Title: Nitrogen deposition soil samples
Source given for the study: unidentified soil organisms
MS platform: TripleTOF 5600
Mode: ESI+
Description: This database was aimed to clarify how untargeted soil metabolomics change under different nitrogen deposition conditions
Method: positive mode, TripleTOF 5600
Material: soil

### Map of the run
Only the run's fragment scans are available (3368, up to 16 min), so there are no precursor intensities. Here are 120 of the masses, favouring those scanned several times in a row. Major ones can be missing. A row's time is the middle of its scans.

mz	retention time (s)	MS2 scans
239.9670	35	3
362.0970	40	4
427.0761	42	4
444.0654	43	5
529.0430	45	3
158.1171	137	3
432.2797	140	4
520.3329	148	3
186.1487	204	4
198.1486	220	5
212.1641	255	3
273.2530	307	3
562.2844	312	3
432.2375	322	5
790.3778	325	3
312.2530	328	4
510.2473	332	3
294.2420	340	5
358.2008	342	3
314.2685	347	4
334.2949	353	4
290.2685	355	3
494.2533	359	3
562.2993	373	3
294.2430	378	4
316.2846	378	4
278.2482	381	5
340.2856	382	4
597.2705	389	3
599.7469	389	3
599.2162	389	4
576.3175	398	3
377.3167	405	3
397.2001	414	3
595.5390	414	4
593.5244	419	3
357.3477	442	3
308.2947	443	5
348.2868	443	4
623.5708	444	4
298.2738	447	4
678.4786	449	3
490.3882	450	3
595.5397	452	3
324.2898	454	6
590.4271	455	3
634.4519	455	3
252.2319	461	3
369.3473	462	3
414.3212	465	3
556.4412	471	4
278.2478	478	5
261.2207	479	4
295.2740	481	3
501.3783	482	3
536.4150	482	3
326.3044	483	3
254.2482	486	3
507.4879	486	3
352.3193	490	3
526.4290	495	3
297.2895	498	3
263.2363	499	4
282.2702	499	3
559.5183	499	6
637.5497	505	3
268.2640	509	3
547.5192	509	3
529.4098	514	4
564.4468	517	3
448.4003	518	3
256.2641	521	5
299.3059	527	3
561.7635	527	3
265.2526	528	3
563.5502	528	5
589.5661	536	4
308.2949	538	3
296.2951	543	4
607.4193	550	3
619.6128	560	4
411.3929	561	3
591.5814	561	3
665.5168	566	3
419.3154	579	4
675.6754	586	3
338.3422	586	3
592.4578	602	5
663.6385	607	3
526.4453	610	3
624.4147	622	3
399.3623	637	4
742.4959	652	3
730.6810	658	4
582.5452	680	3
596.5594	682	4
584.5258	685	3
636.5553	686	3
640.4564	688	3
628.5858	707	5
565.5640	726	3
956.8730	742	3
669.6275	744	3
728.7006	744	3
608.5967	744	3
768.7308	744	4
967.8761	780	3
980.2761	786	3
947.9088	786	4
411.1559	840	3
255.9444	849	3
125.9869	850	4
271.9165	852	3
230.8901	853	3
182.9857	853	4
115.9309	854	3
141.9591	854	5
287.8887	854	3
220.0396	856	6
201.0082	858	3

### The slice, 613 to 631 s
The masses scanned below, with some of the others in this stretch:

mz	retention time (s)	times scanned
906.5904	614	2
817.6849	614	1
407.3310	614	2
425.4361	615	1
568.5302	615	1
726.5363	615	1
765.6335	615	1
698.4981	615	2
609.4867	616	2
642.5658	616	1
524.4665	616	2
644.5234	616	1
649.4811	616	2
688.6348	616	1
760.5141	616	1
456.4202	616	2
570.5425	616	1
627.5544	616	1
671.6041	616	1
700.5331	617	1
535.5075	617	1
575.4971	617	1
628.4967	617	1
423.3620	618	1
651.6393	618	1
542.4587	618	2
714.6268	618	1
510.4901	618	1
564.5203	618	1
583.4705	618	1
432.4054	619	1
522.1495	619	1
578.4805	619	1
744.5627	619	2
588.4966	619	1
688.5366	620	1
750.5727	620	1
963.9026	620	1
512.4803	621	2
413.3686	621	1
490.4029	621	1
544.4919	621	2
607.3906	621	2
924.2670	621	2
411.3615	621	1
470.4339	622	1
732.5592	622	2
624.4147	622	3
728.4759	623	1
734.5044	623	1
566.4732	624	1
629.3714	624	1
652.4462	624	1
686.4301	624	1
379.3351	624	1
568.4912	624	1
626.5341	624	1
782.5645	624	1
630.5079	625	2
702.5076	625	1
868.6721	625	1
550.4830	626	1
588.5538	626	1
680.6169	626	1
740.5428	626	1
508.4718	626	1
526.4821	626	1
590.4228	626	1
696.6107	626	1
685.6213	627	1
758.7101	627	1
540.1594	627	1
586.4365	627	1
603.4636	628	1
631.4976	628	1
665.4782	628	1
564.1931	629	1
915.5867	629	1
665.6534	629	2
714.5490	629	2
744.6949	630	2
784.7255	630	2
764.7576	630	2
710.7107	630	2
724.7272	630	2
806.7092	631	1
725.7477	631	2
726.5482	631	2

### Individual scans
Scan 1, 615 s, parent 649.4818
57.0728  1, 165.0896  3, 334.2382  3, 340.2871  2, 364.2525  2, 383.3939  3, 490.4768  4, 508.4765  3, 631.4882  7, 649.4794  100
Composition C40H66NaO5+; not identified further. Another ion of the same compound would help confirm this.

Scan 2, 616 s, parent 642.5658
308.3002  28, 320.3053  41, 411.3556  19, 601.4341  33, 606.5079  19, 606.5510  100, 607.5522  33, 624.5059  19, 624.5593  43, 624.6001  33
Composition C38H76NO6+; not identified further.
Peaks: 606.5510 C38H72NO4+; 624.5593 C38H74NO5+

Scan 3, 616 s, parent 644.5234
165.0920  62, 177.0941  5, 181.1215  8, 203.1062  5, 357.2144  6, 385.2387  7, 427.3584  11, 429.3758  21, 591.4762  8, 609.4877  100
Ion C40H70NO5+, likely [M+NH4]+ of C40H66O5; structure open. Likely class: Prenol lipids.
Peaks: 165.0920 C10H13O2+; 181.1215 C11H17O2+; 203.1062 C13H15O2+; 427.3584 C29H47O2+; 429.3758 C29H49O2+; 591.4762 C40H63O3+; 609.4877 C40H65O4+

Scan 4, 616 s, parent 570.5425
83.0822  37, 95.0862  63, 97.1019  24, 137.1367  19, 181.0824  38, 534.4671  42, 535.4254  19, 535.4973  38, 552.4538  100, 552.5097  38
Small ions: 97.1019 C7H13+, 95.0862 C7H11+. No confident formula. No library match.

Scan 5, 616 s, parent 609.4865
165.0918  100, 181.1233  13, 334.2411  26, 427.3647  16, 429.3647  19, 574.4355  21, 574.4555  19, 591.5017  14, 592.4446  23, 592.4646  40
Composition C40H65O4+; not identified further. A better scan would help confirm this.

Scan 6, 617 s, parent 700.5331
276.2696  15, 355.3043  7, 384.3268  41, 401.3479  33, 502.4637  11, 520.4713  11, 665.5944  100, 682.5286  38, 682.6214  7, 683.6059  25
Tentative composition C39H74NO9+.
Peaks: 276.2696 C19H34N+; 384.3268 C26H42NO+; 502.4637 C33H60NO2+; 520.4713 C33H62NO3+; 682.5286 C39H72NO8+

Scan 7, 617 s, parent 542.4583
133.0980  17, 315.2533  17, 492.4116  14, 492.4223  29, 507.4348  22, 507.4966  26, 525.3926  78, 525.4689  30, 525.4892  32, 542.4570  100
No confident formula. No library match.

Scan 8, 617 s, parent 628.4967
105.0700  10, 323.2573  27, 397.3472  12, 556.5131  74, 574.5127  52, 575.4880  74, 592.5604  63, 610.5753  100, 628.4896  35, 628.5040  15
Composition C39H66NO5+; not identified further. A better scan would help confirm this.

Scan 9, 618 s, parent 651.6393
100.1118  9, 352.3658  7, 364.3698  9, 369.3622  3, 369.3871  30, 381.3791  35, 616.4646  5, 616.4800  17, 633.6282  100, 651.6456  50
Ion C41H83N2O3+, likely [M+H]+ of C41H82N2O3; structure open. Likely class: Fatty Acyls. A better scan would help confirm this.
Peaks: 100.1118 C6H14N+; 369.3871 C23H49N2O+; 633.6282 C41H81N2O2+; 651.6456 C41H83N2O3+ precursor

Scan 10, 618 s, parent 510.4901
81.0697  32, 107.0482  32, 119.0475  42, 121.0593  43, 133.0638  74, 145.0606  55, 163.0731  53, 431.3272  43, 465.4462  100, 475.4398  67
Small ions: 81.0697 C6H9+. No confident formula. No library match.

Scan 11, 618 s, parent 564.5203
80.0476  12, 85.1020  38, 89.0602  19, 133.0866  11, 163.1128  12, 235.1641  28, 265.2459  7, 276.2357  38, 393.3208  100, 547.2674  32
Small ions: 163.1128 C11H15O+, 89.0602 C4H9O2+, 85.1020 C6H13+. Possible markers: 89.0602 (polyethylene glycol unit). No confident formula. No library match.

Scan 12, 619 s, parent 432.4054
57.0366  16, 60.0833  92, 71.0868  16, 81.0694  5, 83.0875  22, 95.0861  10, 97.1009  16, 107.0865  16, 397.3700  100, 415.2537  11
Tentative composition C25H54NO4+.
Peaks: 71.0868 C5H11+; 81.0694 C6H9+; 95.0861 C7H11+; 97.1009 C7H13+; 107.0865 C8H11+; 397.3700 C25H49O3+

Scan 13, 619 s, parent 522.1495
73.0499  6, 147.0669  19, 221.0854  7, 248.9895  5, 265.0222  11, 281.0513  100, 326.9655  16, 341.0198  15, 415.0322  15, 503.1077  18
Reads as siloxane background ion.

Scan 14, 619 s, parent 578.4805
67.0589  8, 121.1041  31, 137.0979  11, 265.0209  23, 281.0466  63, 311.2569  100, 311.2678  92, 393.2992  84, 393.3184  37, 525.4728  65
Tentative composition C35H64NO5+. A better scan would help confirm this.

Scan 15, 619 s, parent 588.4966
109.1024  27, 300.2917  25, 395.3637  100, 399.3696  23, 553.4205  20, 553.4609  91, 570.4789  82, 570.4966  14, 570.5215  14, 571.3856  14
Mass differences fit H2O + NH3 to 553.4609. Small ions: 109.1024 C8H13+. No confident formula. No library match.

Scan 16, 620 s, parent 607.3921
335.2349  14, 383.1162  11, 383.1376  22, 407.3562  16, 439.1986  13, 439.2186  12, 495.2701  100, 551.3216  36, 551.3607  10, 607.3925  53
Tentative composition C38H56O4P+. A better scan would help confirm this.

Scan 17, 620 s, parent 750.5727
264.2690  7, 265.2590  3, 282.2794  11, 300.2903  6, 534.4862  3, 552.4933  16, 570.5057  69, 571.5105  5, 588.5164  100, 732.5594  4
A weak lead: HexCer 34:0;O5, C40H79NO11, [M+H]+.
Peaks: 264.2690 C18H34N+; 282.2794 C18H36NO+; 300.2903 C18H38NO2+; 570.5057 C34H68NO5+; 588.5164 C34H70NO6+; 732.5594 C40H78NO10+

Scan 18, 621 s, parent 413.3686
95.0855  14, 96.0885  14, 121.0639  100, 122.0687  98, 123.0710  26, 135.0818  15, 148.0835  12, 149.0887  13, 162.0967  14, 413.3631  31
Tentative composition C29H47O+. The selected precursor is its M+2 isotope peak.

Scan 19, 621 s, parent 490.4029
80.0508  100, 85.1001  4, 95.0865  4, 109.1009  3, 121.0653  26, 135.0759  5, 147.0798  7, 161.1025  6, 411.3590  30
Tentative composition C34H52NO+.
Peaks: 80.0508 C5H6N+; 95.0865 C7H11+; 121.0653 C8H9O+; 147.0798 C10H11O+

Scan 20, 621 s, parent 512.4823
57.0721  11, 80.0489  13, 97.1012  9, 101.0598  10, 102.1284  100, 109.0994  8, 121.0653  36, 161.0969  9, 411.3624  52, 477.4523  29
Formula candidates: C35H62NO+, score 0.73. If right, neutral C35H61NO, [M+H]+. Assuming C35H62NO+: peaks explained: 411.3624 C29H47O+, 161.0969 C11H13O+, 121.0653 C8H9O+, 102.1284 C6H16N+, 97.1012 C7H13+, 80.0489 C5H6N+. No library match.

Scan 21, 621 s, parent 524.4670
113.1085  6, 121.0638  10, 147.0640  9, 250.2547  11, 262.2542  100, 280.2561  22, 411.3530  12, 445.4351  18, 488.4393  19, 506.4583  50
A weak lead: Cer 32:2;O3, C32H61NO4, [M+H]+.
Peaks: 121.0638 C8H9O+; 250.2547 C17H32N+; 262.2542 C18H32N+; 506.4583 C32H60NO3+

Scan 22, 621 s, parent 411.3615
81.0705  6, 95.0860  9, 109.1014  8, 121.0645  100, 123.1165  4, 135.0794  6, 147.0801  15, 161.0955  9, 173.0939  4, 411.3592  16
Composition C29H47O+; not identified further.
Peaks: 81.0705 C6H9+; 95.0860 C7H11+; 109.1014 C8H13+; 121.0645 C8H9O+; 135.0794 C9H11O+; 147.0801 C10H11O+; 161.0955 C11H13O+; 411.3592 C29H47O+ precursor
Structure candidates for C29H46O [M+H]+, most likely first: stigmast-1,4-dien-3-one, CCC(CCC(C)C1CCC2C3CCC4=CC(=O)C=CC4(C)C3CCC12C)C(C)C 0.40; 5DFB5B8A-B23B-476A-A16D-E3081D5A7195, CCC(CCC(C)C1CCC2C3CCC4=CC=CC(=O)C4(C)C3CCC12C)C(C)C 0.04; none of these 0.56

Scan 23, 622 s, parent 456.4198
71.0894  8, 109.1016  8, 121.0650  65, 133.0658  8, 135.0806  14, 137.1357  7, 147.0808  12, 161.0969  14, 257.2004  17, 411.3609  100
Composition C31H54NO+; not identified further.
Peaks: 109.1016 C8H13+; 121.0650 C8H9O+; 133.0658 C9H9O+; 135.0806 C9H11O+; 147.0808 C10H11O+; 161.0969 C11H13O+; 411.3609 C29H47O+

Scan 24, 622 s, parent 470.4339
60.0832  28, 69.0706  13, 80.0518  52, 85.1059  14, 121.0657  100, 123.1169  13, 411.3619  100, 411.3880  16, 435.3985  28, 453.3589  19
Mass differences fit H2O + NH3 to 435.3985, C3H9N to 411.3619. Small ions: 123.1169 C9H15+, 69.0706 C5H9+. No confident formula. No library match.

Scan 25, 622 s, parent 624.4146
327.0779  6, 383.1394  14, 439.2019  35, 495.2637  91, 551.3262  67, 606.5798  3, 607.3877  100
Tentative composition C38H59NO4P+.
Peaks: 327.0779 C18H16O4P+; 383.1394 C22H24O4P+; 439.2019 C26H32O4P+; 495.2637 C30H40O4P+; 551.3262 C34H48O4P+; 607.3877 C38H56O4P+
Structure candidates for C38H55O4P [M+NH4]+, most likely first: CC(C)(C)c1ccc(OP(=O)(Oc2ccc(C(C)(C)C)cc2C(C)(C)C)Oc2ccc(C(C)(C)C)cc2C(C)(C)C)cc1 (in silico) 0.15; none of these 0.85

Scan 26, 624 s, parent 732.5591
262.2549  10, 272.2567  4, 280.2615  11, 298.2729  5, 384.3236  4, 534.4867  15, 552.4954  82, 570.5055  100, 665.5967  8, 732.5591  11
Appears at about the same time as scan 17, and the two masses fit one molecule, C40H79NO11, as [M+H]+ there and [M+H-H2O]+ here. Without that clue: A weak lead: HexCer 34:1;O4, C40H77NO10, [M+H]+.
Peaks: 262.2549 C18H32N+; 298.2729 C18H36NO2+; 534.4867 C34H64NO3+; 552.4954 C34H66NO4+; 570.5055 C34H68NO5+; 732.5591 C40H78NO10+ precursor

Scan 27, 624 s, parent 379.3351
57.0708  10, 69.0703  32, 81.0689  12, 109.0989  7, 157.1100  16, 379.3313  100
Small ions: 69.0703 C5H9+, 57.0708 C4H9+. No confident formula. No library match.

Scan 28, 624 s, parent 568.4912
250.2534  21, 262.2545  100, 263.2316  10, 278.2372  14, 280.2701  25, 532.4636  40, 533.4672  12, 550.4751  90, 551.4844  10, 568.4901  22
Composition C34H66NO5+; not identified further. A better scan would help confirm this.

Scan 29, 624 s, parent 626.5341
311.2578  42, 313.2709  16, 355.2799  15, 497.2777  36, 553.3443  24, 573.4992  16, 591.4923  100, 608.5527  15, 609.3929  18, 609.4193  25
Tentative composition C37H72NO6+.

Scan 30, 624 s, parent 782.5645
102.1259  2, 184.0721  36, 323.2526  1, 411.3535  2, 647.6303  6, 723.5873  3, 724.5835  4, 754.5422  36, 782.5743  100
Tentative composition C44H81NO8P+.
Peaks: 184.0721 C5H15NO4P+; 754.5422 C42H77NO8P+; 782.5743 C44H81NO8P+ precursor

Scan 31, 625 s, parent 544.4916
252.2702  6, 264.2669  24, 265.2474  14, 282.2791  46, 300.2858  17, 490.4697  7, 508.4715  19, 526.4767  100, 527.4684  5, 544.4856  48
Tentative composition C32H66NO5+. Another ion of the same compound would help confirm this.

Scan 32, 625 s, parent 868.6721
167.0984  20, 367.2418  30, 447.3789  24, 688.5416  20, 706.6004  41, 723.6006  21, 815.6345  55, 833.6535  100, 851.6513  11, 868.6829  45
Mass differences fit NH3 to 851.6513. No confident formula. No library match.

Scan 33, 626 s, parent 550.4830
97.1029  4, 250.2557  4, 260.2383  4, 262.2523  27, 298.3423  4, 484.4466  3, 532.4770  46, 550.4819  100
Likely the lipid Cer 34:3;O3 (C34H63NO4, [M+H]+).
Peaks: 260.2383 C18H30N+; 262.2523 C18H32N+; 532.4770 C34H62NO3+; 550.4819 C34H64NO4+ precursor

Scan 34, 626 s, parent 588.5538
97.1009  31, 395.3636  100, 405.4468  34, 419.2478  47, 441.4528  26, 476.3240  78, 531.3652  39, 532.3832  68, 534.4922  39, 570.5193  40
Small ions: 97.1009 C7H13+. No confident formula. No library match.

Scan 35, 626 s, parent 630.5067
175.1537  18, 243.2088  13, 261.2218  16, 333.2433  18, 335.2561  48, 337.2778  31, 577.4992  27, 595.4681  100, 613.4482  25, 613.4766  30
Composition C39H68NO5+; not identified further. Likely class: Glycerolipids.
Peaks: 261.2218 C18H29O+; 333.2433 C21H33O3+; 335.2561 C21H35O3+; 595.4681 C39H63O4+

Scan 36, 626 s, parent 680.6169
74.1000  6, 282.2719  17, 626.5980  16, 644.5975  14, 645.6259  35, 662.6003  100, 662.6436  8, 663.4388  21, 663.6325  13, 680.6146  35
Composition C42H82NO5+; not identified further.

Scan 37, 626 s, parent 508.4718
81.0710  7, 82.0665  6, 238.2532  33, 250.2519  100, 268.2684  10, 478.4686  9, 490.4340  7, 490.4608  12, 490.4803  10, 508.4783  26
Composition C32H62NO3+; not identified further.
Peaks: 81.0710 C6H9+; 82.0665 C5H8N+; 238.2532 C16H32N+; 250.2519 C17H32N+; 490.4608 C32H60NO2+; 508.4783 C32H62NO3+ precursor

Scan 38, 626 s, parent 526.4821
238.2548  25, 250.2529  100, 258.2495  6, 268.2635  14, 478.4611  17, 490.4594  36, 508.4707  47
Composition C32H64NO4+; not identified further.
Peaks: 238.2548 C16H32N+; 250.2529 C17H32N+; 268.2635 C17H34NO+; 478.4611 C31H60NO2+; 490.4594 C32H60NO2+; 508.4707 C32H62NO3+

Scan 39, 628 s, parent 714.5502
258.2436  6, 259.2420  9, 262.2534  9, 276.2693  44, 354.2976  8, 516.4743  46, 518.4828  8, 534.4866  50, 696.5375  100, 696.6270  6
Ion C40H76NO9+, likely [M+H]+ of C40H75NO9; structure open. Likely class: Sphingolipids.
Peaks: 258.2436 C15H32NO2+; 259.2420 C19H31+; 262.2534 C18H32N+; 276.2693 C19H34N+; 518.4828 C30H64NO5+; 534.4866 C34H64NO3+; 696.5375 C40H74NO8+

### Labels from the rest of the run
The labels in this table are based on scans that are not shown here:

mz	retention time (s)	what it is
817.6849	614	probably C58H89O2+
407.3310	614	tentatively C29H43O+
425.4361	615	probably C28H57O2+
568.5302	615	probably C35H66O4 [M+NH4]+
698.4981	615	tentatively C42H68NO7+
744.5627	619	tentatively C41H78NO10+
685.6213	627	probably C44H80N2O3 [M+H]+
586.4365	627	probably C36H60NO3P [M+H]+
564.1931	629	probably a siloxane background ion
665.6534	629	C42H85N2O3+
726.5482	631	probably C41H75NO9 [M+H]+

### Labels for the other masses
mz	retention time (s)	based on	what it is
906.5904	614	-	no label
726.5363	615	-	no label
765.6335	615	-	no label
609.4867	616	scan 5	probably C40H65O4+
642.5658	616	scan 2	C38H76NO6+
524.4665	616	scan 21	tentatively Cer 32:2;O3, C32H61NO4 [M+H]+
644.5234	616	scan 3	probably C40H66O5 [M+NH4]+
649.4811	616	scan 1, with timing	probably [M+Na]+ of the molecule that gives 644.5234 (C40H66O5)
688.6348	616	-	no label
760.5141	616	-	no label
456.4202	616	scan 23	C31H54NO+
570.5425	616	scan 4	no label
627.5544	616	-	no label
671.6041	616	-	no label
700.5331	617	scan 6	tentatively C39H74NO9+
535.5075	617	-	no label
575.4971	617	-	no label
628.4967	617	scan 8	probably C39H66NO5+
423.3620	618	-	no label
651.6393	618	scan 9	probably C41H82N2O3 [M+H]+
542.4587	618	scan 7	no label
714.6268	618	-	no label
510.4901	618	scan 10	no label
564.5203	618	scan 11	no label
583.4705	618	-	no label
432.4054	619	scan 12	tentatively C25H54NO4+
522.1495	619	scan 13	probably a siloxane background ion
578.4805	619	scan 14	tentatively C35H64NO5+
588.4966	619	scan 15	no label
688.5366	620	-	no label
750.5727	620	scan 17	tentatively HexCer 34:0;O5, C40H79NO11 [M+H]+
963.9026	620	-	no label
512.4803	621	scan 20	no label
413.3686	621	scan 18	perhaps an isotope peak of C29H47O+
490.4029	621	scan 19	tentatively C34H52NO+
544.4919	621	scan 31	tentatively C32H66NO5+
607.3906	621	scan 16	tentatively C38H56O4P+
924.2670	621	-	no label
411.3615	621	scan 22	C29H47O+
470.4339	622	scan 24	no label
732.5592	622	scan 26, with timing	tentatively HexCer 34:1;O4, C40H77NO10 [M+H]+, though it may just be [M+H-H2O]+ of the molecule that gives 750.5727 (tentatively HexCer 34:0;O5)
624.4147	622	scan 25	tentatively C38H59NO4P+
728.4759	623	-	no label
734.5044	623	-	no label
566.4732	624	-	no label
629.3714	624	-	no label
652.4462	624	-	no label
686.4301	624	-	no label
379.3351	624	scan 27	no label
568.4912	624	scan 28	probably C34H66NO5+
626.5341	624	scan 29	tentatively C37H72NO6+
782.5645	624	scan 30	tentatively C44H81NO8P+
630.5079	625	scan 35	C39H68NO5+
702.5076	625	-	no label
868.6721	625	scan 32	no label
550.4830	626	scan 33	likely Cer 34:3;O3, C34H63NO4 [M+H]+
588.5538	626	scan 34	no label
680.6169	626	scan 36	probably C42H82NO5+
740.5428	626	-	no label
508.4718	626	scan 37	C32H62NO3+
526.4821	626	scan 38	C32H64NO4+
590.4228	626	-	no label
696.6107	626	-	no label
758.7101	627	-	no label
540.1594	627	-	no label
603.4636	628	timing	probably [M+NH4]+ of the molecule that gives 586.4365 (C36H60NO3P)
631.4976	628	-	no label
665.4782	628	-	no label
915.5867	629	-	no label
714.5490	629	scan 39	probably C40H75NO9 [M+H]+
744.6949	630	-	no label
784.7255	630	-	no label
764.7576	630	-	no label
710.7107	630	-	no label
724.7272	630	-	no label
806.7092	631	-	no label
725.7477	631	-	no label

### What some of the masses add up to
- At 616 s, 2 masses probably come from one molecule, C40H66O5: 644.5234 [M+NH4]+ and 649.4811 [M+Na]+.
- At 627 s, 2 masses probably come from one molecule, C36H60NO3P: 586.4365 [M+H]+ and 603.4636 [M+NH4]+.